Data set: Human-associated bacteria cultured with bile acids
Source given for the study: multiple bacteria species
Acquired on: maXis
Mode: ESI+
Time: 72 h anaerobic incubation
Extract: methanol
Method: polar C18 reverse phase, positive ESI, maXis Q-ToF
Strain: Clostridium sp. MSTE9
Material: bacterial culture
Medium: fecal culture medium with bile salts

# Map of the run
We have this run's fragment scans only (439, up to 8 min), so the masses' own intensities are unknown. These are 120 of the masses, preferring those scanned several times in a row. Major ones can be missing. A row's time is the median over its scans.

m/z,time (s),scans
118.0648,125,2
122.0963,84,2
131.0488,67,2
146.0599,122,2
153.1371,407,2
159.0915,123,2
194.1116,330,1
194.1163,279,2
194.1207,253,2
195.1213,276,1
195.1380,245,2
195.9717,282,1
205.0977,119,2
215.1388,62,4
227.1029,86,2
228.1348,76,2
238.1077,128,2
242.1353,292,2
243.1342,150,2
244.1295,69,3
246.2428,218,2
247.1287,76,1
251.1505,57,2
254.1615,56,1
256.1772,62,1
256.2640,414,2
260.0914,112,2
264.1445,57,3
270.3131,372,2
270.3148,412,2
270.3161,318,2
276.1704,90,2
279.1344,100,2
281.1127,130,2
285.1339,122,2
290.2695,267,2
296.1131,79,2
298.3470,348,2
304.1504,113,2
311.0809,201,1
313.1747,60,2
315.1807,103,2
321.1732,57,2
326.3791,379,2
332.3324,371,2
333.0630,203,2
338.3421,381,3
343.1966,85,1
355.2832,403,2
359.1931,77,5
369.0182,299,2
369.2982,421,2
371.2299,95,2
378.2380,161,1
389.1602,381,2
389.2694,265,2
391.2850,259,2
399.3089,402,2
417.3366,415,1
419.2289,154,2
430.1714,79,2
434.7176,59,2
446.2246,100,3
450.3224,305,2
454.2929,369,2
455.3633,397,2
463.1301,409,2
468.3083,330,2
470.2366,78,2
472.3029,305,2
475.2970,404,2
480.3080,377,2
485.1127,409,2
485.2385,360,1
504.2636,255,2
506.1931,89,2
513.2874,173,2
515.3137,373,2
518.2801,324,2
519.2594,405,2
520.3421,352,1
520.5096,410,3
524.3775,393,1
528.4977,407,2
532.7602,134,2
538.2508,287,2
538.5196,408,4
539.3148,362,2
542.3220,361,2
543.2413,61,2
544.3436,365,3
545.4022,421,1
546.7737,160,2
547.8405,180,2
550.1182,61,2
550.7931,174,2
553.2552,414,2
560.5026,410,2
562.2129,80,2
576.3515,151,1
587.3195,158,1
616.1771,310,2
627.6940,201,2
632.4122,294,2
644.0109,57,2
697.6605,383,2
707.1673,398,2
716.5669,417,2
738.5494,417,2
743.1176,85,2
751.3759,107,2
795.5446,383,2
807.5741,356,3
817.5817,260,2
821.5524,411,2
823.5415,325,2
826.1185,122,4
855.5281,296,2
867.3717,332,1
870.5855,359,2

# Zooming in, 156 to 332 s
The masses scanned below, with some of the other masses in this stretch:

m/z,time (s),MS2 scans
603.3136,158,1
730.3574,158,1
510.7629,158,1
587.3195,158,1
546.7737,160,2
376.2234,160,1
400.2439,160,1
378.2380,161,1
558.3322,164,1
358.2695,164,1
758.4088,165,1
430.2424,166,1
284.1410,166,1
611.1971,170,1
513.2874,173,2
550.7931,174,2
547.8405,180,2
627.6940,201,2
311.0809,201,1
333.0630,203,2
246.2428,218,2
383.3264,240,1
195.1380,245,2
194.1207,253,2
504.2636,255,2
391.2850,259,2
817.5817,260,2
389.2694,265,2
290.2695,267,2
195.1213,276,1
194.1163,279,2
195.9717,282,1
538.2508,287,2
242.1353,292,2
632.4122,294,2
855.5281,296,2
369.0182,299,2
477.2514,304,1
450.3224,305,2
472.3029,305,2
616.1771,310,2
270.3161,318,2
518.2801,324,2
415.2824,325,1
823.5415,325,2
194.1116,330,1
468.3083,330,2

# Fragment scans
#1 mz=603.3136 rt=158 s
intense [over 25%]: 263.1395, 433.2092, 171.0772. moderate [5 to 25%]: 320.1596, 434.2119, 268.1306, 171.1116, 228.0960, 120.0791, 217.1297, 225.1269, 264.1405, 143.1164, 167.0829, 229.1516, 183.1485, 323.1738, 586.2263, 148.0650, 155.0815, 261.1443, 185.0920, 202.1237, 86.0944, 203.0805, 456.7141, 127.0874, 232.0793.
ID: Ion formula probably C29H43N6O8+. (p = 0.80).
Annotated peaks:
127.0874 = C6H11N2O+
155.0815 = C7H11N2O2+
171.0772 = C7H11N2O3+
183.1485 = C10H19N2O+
185.0920 = C8H13N2O3+
203.0805 = C11H11N2O2+
217.1297 = C8H17N4O3+
225.1269 = C16H17O+
263.1395 = C14H19N2O3+
320.1596 = C16H22N3O4+

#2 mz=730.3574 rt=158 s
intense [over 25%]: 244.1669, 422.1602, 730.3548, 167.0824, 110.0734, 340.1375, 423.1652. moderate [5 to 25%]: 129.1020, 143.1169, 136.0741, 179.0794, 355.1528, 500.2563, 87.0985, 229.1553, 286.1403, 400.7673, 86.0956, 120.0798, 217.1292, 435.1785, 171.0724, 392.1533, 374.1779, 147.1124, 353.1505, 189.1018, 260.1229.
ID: Low-mass fragments fit 147.1124 C6H15N2O2+, 86.0956 C5H12N+.

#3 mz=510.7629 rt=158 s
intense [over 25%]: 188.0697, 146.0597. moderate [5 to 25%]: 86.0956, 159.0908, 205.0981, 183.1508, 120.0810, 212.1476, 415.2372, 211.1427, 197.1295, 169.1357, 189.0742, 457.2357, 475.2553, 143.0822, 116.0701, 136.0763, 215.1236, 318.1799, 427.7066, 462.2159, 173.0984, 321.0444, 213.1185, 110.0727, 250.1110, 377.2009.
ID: Low-mass fragments fit 159.0908 C10H11N2+, 136.0763 C8H10NO+, 120.0810 C8H10N+, 116.0701 C5H10NO2+, 86.0956 C5H12N+.

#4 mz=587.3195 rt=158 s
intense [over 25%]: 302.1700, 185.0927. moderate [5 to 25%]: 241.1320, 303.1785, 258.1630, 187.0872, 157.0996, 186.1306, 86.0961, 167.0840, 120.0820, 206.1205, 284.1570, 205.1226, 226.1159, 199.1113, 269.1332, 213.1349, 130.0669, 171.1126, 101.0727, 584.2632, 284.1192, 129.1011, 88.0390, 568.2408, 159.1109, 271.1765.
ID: Ion formula probably C29H43N6O7+. A better scan would help confirm this. (p = 0.71).
Annotated peaks:
86.0961 = C5H12N+
88.0390 = C3H6NO2+
171.1126 = C8H15N2O2+
185.0927 = C8H13N2O3+
187.0872 = C11H11N2O+
199.1113 = C14H15O+
205.1226 = C13H17O2+
213.1349 = C9H17N4O2+
241.1320 = C13H15N5+•
271.1765 = C12H23N4O3+
284.1570 = C8H22N5O6+
302.1700 = C13H24N3O5+

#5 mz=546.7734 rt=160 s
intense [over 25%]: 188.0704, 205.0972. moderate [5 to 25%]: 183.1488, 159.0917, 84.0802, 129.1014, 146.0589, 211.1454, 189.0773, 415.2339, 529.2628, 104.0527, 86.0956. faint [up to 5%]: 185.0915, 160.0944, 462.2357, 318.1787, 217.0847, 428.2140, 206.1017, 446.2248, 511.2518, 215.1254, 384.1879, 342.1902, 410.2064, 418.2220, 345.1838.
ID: Low-mass fragments fit 159.0917 C10H11N2+, 86.0956 C5H12N+, 84.0802 C5H10N+.

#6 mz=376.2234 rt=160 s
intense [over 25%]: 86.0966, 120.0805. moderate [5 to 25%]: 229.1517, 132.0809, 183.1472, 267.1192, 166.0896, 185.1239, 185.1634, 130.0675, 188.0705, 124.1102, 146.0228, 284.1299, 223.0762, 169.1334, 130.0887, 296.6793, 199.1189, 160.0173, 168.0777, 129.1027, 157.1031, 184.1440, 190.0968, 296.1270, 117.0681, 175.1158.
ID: Likely formula C20H29N3O4 ([M+H]+, ion C20H30N3O4+). (p = 0.79).
Annotated peaks:
86.0966 = C5H12N+
120.0805 = C8H10N+
129.1027 = C6H13N2O+
132.0809 = C9H10N+
168.0777 = C9H12O3+•
169.1334 = C9H17N2O+
184.1440 = C9H18N3O+
188.0705 = C11H10NO2+
190.0968 = C10H12N3O+

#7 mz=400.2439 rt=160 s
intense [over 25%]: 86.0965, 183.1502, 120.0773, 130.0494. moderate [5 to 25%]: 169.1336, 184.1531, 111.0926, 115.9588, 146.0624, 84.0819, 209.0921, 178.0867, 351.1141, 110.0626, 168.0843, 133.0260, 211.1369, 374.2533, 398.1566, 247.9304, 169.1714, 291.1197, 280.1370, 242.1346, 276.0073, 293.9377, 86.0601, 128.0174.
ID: Ion formula probably C19H34N3O6+.

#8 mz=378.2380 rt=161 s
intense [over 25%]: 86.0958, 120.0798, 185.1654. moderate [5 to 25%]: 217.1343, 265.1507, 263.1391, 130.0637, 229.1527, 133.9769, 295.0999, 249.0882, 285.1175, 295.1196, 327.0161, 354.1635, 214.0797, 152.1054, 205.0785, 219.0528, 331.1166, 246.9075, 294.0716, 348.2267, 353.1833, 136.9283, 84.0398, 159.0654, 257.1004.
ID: Ion formula probably C20H32N3O4+. (p = 0.64).
Possible structures for C20H31N3O4 [M+H]+ (probability):
Ile-Val-Phe, CCC(C)C(N)C(=O)NC(C(=O)NC(Cc1ccccc1)C(=O)O)C(C)C (0.08)
Val-Ile-Phe, CCC(C)C(NC(=O)C(N)C(C)C)C(=O)NC(Cc1ccccc1)C(=O)O (0.06)
Leu-Val-Phe, CC(C)CC(N)C(=O)NC(C(=O)NC(Cc1ccccc1)C(=O)O)C(C)C (0.06)
Val-Leu-Phe, CC(C)CC(NC(=O)C(N)C(C)C)C(=O)NC(Cc1ccccc1)C(=O)O (0.03)
none of these (0.77)
Annotated peaks:
86.0958 = C5H12N+
120.0798 = C8H10N+
159.0654 = C7H11O4+
185.1654 = C10H21N2O+
217.1343 = C13H17N2O+
263.1391 = C14H19N2O3+
348.2267 = C19H30N3O3+

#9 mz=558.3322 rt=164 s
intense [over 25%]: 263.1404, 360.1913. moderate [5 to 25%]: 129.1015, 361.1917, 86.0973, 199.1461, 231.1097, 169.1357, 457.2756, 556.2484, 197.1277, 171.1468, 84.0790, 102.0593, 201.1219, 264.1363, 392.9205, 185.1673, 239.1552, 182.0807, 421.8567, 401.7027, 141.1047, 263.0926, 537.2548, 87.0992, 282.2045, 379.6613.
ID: Likely Cc1cc(CCCC(CC(=O)NO)C(=O)NC(C(=O)NC(C)c2ccccc2)C(C)(C)C)ccc1-c1ccccc1 (C34H43N3O4, [M+H]+). (p = 0.81).
Possible structures for C34H43N3O4 [M+H]+ (probability):
Cc1cc(CCCC(CC(=O)NO)C(=O)NC(C(=O)NC(C)c2ccccc2)C(C)(C)C)ccc1-c1ccccc1 (0.81)
none of these (0.19)
Annotated peaks:
86.0973 = C5H12N+
129.1015 = C6H13N2O+
182.0807 = C9H12NO3+
197.1277 = C10H17N2O2+
239.1552 = C16H19N2+
263.1404 = C17H17N3+•
360.1913 = C19H26N3O4+
457.2756 = C31H37O3+

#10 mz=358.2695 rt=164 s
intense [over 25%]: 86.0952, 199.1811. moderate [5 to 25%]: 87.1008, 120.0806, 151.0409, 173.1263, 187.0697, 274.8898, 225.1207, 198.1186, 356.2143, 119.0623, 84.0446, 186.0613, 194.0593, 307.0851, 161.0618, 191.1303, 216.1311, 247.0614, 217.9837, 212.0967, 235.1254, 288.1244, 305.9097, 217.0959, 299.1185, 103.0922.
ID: The ion is C18H36N3O4+. A better scan would help confirm this.

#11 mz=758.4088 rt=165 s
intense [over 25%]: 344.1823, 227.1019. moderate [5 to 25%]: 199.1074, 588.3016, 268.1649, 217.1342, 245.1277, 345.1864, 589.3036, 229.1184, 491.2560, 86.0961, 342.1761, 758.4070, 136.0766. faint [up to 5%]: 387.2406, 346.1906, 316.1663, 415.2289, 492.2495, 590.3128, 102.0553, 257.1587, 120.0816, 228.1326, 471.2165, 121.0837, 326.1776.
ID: Likely formula C37H55N7O10 ([M+H]+, ion C37H56N7O10+). (p = 0.85). Likely class: Carboxylic acids and derivatives.
Possible structures for C37H55N7O10 [M+H]+ (probability):
CC(NC(=O)C(N)C(C)C)C(=O)N1CCCC1C(=O)NC(Cc1ccccc1)C(=O)N1CCCC1C(=O)NC(CCC(=O)O)C(=O)NC(C(=O)O)C(C)C (in silico) (0.22)
none of these (0.78)
Annotated peaks:
86.0961 = C5H12N+
199.1074 = C9H15N2O3+
217.1342 = C13H17N2O+
227.1019 = C10H15N2O4+
245.1277 = C14H17N2O2+
268.1649 = C13H22N3O3+
316.1663 = C17H22N3O3+
588.3016 = C29H42N5O8+
758.4070 = C37H56N7O10+ (precursor)

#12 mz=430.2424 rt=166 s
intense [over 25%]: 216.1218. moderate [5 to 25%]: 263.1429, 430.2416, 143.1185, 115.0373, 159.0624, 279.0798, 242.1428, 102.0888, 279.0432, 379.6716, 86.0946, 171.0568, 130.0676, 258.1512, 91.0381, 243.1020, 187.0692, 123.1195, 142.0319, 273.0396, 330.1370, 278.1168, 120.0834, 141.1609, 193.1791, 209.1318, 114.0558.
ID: Ion formula probably C21H36NO8+. A better scan would help confirm this. (p = 0.78).
Annotated peaks:
91.0381 = C3H7O3+
114.0558 = C5H8NO2+
209.1318 = C16H17+
216.1218 = C10H18NO4+
430.2416 = C21H36NO8+ (precursor)

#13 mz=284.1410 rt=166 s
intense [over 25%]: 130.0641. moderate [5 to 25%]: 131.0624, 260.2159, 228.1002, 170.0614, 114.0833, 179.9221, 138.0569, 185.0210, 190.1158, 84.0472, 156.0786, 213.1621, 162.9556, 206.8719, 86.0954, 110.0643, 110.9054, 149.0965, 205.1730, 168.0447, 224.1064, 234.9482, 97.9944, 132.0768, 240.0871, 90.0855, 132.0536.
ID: The ion is C16H18N3O2+. A better scan would help confirm this.

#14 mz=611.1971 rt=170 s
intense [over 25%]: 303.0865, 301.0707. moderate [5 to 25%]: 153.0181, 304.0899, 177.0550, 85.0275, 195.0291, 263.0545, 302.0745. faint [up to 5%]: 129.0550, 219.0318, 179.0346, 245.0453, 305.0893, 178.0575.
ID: [M+H]+ of C28H34O15; a weak lead is Hesperidin, COc1ccc(C2CC(=O)c3c(O)cc(OC4OC(COC5OC(C)C(O)C(O)C5O)C(O)C(O)C4O)cc3O2)cc1O or something close to it. (p = 0.52). Likely class: Flavonoids.
Annotated peaks:
85.0275 = C4H5O2+
129.0550 = C6H9O3+
153.0181 = C7H5O4+
177.0550 = C10H9O3+
195.0291 = C9H7O5+
263.0545 = C13H11O6+
301.0707 = C16H13O6+
303.0865 = C16H15O6+

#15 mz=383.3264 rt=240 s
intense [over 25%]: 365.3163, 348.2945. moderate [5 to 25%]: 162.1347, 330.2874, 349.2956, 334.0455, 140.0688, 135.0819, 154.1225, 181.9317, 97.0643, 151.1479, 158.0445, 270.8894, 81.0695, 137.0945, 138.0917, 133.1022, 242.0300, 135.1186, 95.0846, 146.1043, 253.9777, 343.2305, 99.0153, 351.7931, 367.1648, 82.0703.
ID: Ion formula probably C22H43N2O3+.

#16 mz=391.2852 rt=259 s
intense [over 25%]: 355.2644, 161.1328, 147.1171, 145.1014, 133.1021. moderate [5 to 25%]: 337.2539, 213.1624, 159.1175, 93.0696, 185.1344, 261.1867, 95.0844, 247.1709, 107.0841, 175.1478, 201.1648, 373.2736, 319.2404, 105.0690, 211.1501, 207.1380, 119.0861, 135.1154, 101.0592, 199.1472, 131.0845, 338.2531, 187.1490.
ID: Likely formula C24H38O4 ([M+H]+, ion C24H39O4+). (p = 0.77).
Possible structures (probability):
CC(CCC(=O)O)C1CCC2C3CC(=O)C4CC(O)CCC4(C)C3CCC12C as [M+H]+ (0.16)
3beta,7beta-Dihydroxychol-5-en-24-oic Acid, CC(CCC(=O)O)C1CCC2C3C(O)C=C4CC(O)CCC4(C)C3CCC12C as [M+H]+ (0.06)
Muricholic acid, CC(CCC(=O)O)C1CCC2C3C(O)C(O)C4CC(O)CCC4(C)C3CCC12C as [M+H-H2O]+ (0.04)
12alpha-hydroxy-3-oxo-5beta-cholan-24-oate, CC(CCC(=O)O)C1CCC2C3CCC4CC(=O)CCC4(C)C3CC(O)C12C as [M+H]+ (0.04)
none of these (0.70)
Annotated peaks:
93.0696 = C7H9+
101.0592 = C5H9O2+
105.0690 = C8H9+
119.0861 = C9H11+
131.0845 = C10H11+
133.1021 = C10H13+
145.1014 = C11H13+
147.1171 = C11H15+
159.1175 = C12H15+
161.1328 = C12H17+
175.1478 = C13H19+
199.1472 = C15H19+
207.1380 = C13H19O2+
319.2404 = C24H31+
337.2539 = C24H33O+
355.2644 = C24H35O2+
373.2736 = C24H37O3+

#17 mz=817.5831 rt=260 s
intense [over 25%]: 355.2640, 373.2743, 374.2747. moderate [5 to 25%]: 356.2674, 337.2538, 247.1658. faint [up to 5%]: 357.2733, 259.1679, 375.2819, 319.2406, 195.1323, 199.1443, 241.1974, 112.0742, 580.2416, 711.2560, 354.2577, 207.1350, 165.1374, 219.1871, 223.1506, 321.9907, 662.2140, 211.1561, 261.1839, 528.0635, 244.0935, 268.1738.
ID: The ion is C48H81O10+. (p = 1.00). Likely class: Steroids and steroid derivatives.
Annotated peaks:
259.1679 = C17H23O2+
337.2538 = C24H33O+
355.2640 = C24H35O2+
373.2743 = C24H37O3+

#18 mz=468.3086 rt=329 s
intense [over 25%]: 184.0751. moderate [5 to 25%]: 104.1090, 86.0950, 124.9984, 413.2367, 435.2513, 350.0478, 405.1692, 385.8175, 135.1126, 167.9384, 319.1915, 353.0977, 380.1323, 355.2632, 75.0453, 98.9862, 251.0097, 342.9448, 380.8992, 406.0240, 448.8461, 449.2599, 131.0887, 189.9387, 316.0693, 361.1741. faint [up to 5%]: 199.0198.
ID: The ion is C22H47NO7P+. (p = 0.99). Likely class: Glycerophospholipids.
Annotated peaks:
184.0751 = C12H10NO+

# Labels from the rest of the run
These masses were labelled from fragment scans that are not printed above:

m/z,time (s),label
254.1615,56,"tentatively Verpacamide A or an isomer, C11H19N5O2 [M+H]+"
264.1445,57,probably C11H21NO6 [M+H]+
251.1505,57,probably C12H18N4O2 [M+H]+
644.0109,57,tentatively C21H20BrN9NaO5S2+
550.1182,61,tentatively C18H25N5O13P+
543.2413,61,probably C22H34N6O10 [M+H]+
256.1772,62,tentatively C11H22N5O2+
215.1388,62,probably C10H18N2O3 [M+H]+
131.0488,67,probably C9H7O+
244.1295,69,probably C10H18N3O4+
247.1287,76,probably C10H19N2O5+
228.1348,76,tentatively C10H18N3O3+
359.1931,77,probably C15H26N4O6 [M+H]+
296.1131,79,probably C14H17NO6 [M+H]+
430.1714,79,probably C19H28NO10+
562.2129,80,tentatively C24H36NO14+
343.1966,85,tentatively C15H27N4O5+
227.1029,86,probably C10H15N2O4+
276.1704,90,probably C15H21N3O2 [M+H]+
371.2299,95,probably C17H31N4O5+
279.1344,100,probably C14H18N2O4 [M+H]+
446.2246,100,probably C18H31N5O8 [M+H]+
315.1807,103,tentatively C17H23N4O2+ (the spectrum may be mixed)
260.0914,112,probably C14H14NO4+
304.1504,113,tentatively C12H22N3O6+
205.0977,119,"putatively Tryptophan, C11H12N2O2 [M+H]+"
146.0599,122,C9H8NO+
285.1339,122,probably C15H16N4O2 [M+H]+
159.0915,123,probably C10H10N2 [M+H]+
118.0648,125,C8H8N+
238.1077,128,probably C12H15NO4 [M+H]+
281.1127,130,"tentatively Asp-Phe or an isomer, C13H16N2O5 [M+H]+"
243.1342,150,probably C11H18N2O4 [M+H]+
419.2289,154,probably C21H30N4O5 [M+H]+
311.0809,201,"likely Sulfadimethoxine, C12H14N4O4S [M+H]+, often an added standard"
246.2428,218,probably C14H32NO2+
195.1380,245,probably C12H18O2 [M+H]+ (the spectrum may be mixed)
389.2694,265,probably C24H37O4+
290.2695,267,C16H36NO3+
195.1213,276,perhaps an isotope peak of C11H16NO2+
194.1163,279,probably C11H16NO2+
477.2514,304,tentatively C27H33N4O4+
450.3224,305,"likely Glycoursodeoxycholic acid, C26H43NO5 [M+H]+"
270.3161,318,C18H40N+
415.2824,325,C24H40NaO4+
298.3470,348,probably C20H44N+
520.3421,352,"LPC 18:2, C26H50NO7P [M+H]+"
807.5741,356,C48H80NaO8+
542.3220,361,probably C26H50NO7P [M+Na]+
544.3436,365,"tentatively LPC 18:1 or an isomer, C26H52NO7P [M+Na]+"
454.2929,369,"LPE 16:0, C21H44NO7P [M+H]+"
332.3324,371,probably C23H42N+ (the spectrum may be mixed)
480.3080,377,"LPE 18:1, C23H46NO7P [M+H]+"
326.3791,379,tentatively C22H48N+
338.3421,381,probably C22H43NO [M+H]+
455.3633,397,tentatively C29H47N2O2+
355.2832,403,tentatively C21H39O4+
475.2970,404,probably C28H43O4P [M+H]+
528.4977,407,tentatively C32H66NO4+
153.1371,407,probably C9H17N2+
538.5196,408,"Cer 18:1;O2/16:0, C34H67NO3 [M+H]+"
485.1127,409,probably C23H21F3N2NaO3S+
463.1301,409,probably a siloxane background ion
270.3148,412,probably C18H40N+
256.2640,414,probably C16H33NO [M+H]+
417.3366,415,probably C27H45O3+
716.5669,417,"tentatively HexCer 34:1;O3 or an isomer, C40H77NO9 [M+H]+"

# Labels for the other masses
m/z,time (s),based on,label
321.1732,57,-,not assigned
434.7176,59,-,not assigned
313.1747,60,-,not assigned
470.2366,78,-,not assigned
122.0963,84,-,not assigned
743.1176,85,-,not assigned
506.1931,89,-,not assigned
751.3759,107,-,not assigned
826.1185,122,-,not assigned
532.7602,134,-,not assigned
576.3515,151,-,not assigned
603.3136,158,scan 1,tentatively C29H43N6O8+
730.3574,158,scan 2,not assigned
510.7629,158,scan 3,not assigned
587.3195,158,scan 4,tentatively C29H43N6O7+
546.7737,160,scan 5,not assigned
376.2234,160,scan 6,probably C20H29N3O4 [M+H]+
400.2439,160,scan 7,tentatively C19H34N3O6+
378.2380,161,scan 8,tentatively C20H32N3O4+
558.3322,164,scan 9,"likely Cc1cc(CCCC(CC(=O)NO)C(=O)NC(C(=O)NC(C)c2ccccc2)C(C)(C)C)ccc1-c1ccccc1, C34H43N3O4 [M+H]+"
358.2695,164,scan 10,probably C18H36N3O4+
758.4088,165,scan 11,probably C37H55N7O10 [M+H]+
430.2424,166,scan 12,tentatively C21H36NO8+
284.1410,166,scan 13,probably C16H18N3O2+
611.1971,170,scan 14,"tentatively Hesperidin or an isomer, C28H34O15 [M+H]+"
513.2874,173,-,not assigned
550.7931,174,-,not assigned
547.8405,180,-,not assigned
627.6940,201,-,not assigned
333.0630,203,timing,"probably [M+Na]+ of the molecule that gives 311.0809 (likely Sulfadimethoxine), often an added standard"
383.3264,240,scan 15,tentatively C22H43N2O3+
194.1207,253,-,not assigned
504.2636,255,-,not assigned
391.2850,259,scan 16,probably C24H38O4 [M+H]+
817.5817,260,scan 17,C48H81O10+
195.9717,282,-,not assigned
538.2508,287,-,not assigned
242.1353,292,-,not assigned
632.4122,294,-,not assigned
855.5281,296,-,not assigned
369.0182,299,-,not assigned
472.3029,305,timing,probably [M+Na]+ of the molecule that gives 450.3224 (likely Glycoursodeoxycholic acid)
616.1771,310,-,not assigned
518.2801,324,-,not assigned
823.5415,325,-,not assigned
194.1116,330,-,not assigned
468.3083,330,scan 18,C22H47NO7P+
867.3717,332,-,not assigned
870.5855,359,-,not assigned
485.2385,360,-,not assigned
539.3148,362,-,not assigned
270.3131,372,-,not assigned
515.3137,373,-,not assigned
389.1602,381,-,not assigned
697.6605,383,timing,probably [2M+Na]+ of the molecule that gives 338.3421 (C22H43NO)
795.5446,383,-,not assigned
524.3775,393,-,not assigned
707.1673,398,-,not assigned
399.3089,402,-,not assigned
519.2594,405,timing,probably [M+2Na-H]+ of the molecule that gives 475.2970 (C28H43O4P)
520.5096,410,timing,probably [M+H-H2O]+ of the molecule that gives 538.5196 (Cer 18:1;O2/16:0)
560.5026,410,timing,probably [M+Na]+ of the molecule that gives 538.5196 (Cer 18:1;O2/16:0)
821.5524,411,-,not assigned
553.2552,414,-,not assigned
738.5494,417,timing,probably [M+Na]+ of the molecule that gives 716.5669 (tentatively HexCer 34:1;O3 or an isomer)
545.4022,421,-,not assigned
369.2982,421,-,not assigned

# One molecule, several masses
- At 201 s, 2 masses probably come from one molecule, likely Sulfadimethoxine (C12H14N4O4S), often an added standard: 311.0809 [M+H]+ and 333.0630 [M+Na]+.
- At 305 s, 2 masses probably come from one molecule, likely Glycoursodeoxycholic acid (C26H43NO5): 450.3224 [M+H]+ and 472.3029 [M+Na]+.
- At 381 s, 2 masses probably come from one molecule, C22H43NO: 338.3421 [M+H]+ and 697.6605 [2M+Na]+.
- At 404 s, 2 masses probably come from one molecule, C28H43O4P: 475.2970 [M+H]+ and 519.2594 [M+2Na-H]+.
- At 408 s, 3 masses probably come from one molecule, Cer 18:1;O2/16:0 (C34H67NO3): 538.5196 [M+H]+, 560.5026 [M+Na]+ and 520.5096 [M+H-H2O]+.
- At 417 s, 2 masses probably come from one molecule, tentatively HexCer 34:1;O3 or an isomer (C40H77NO9): 716.5669 [M+H]+ and 738.5494 [M+Na]+.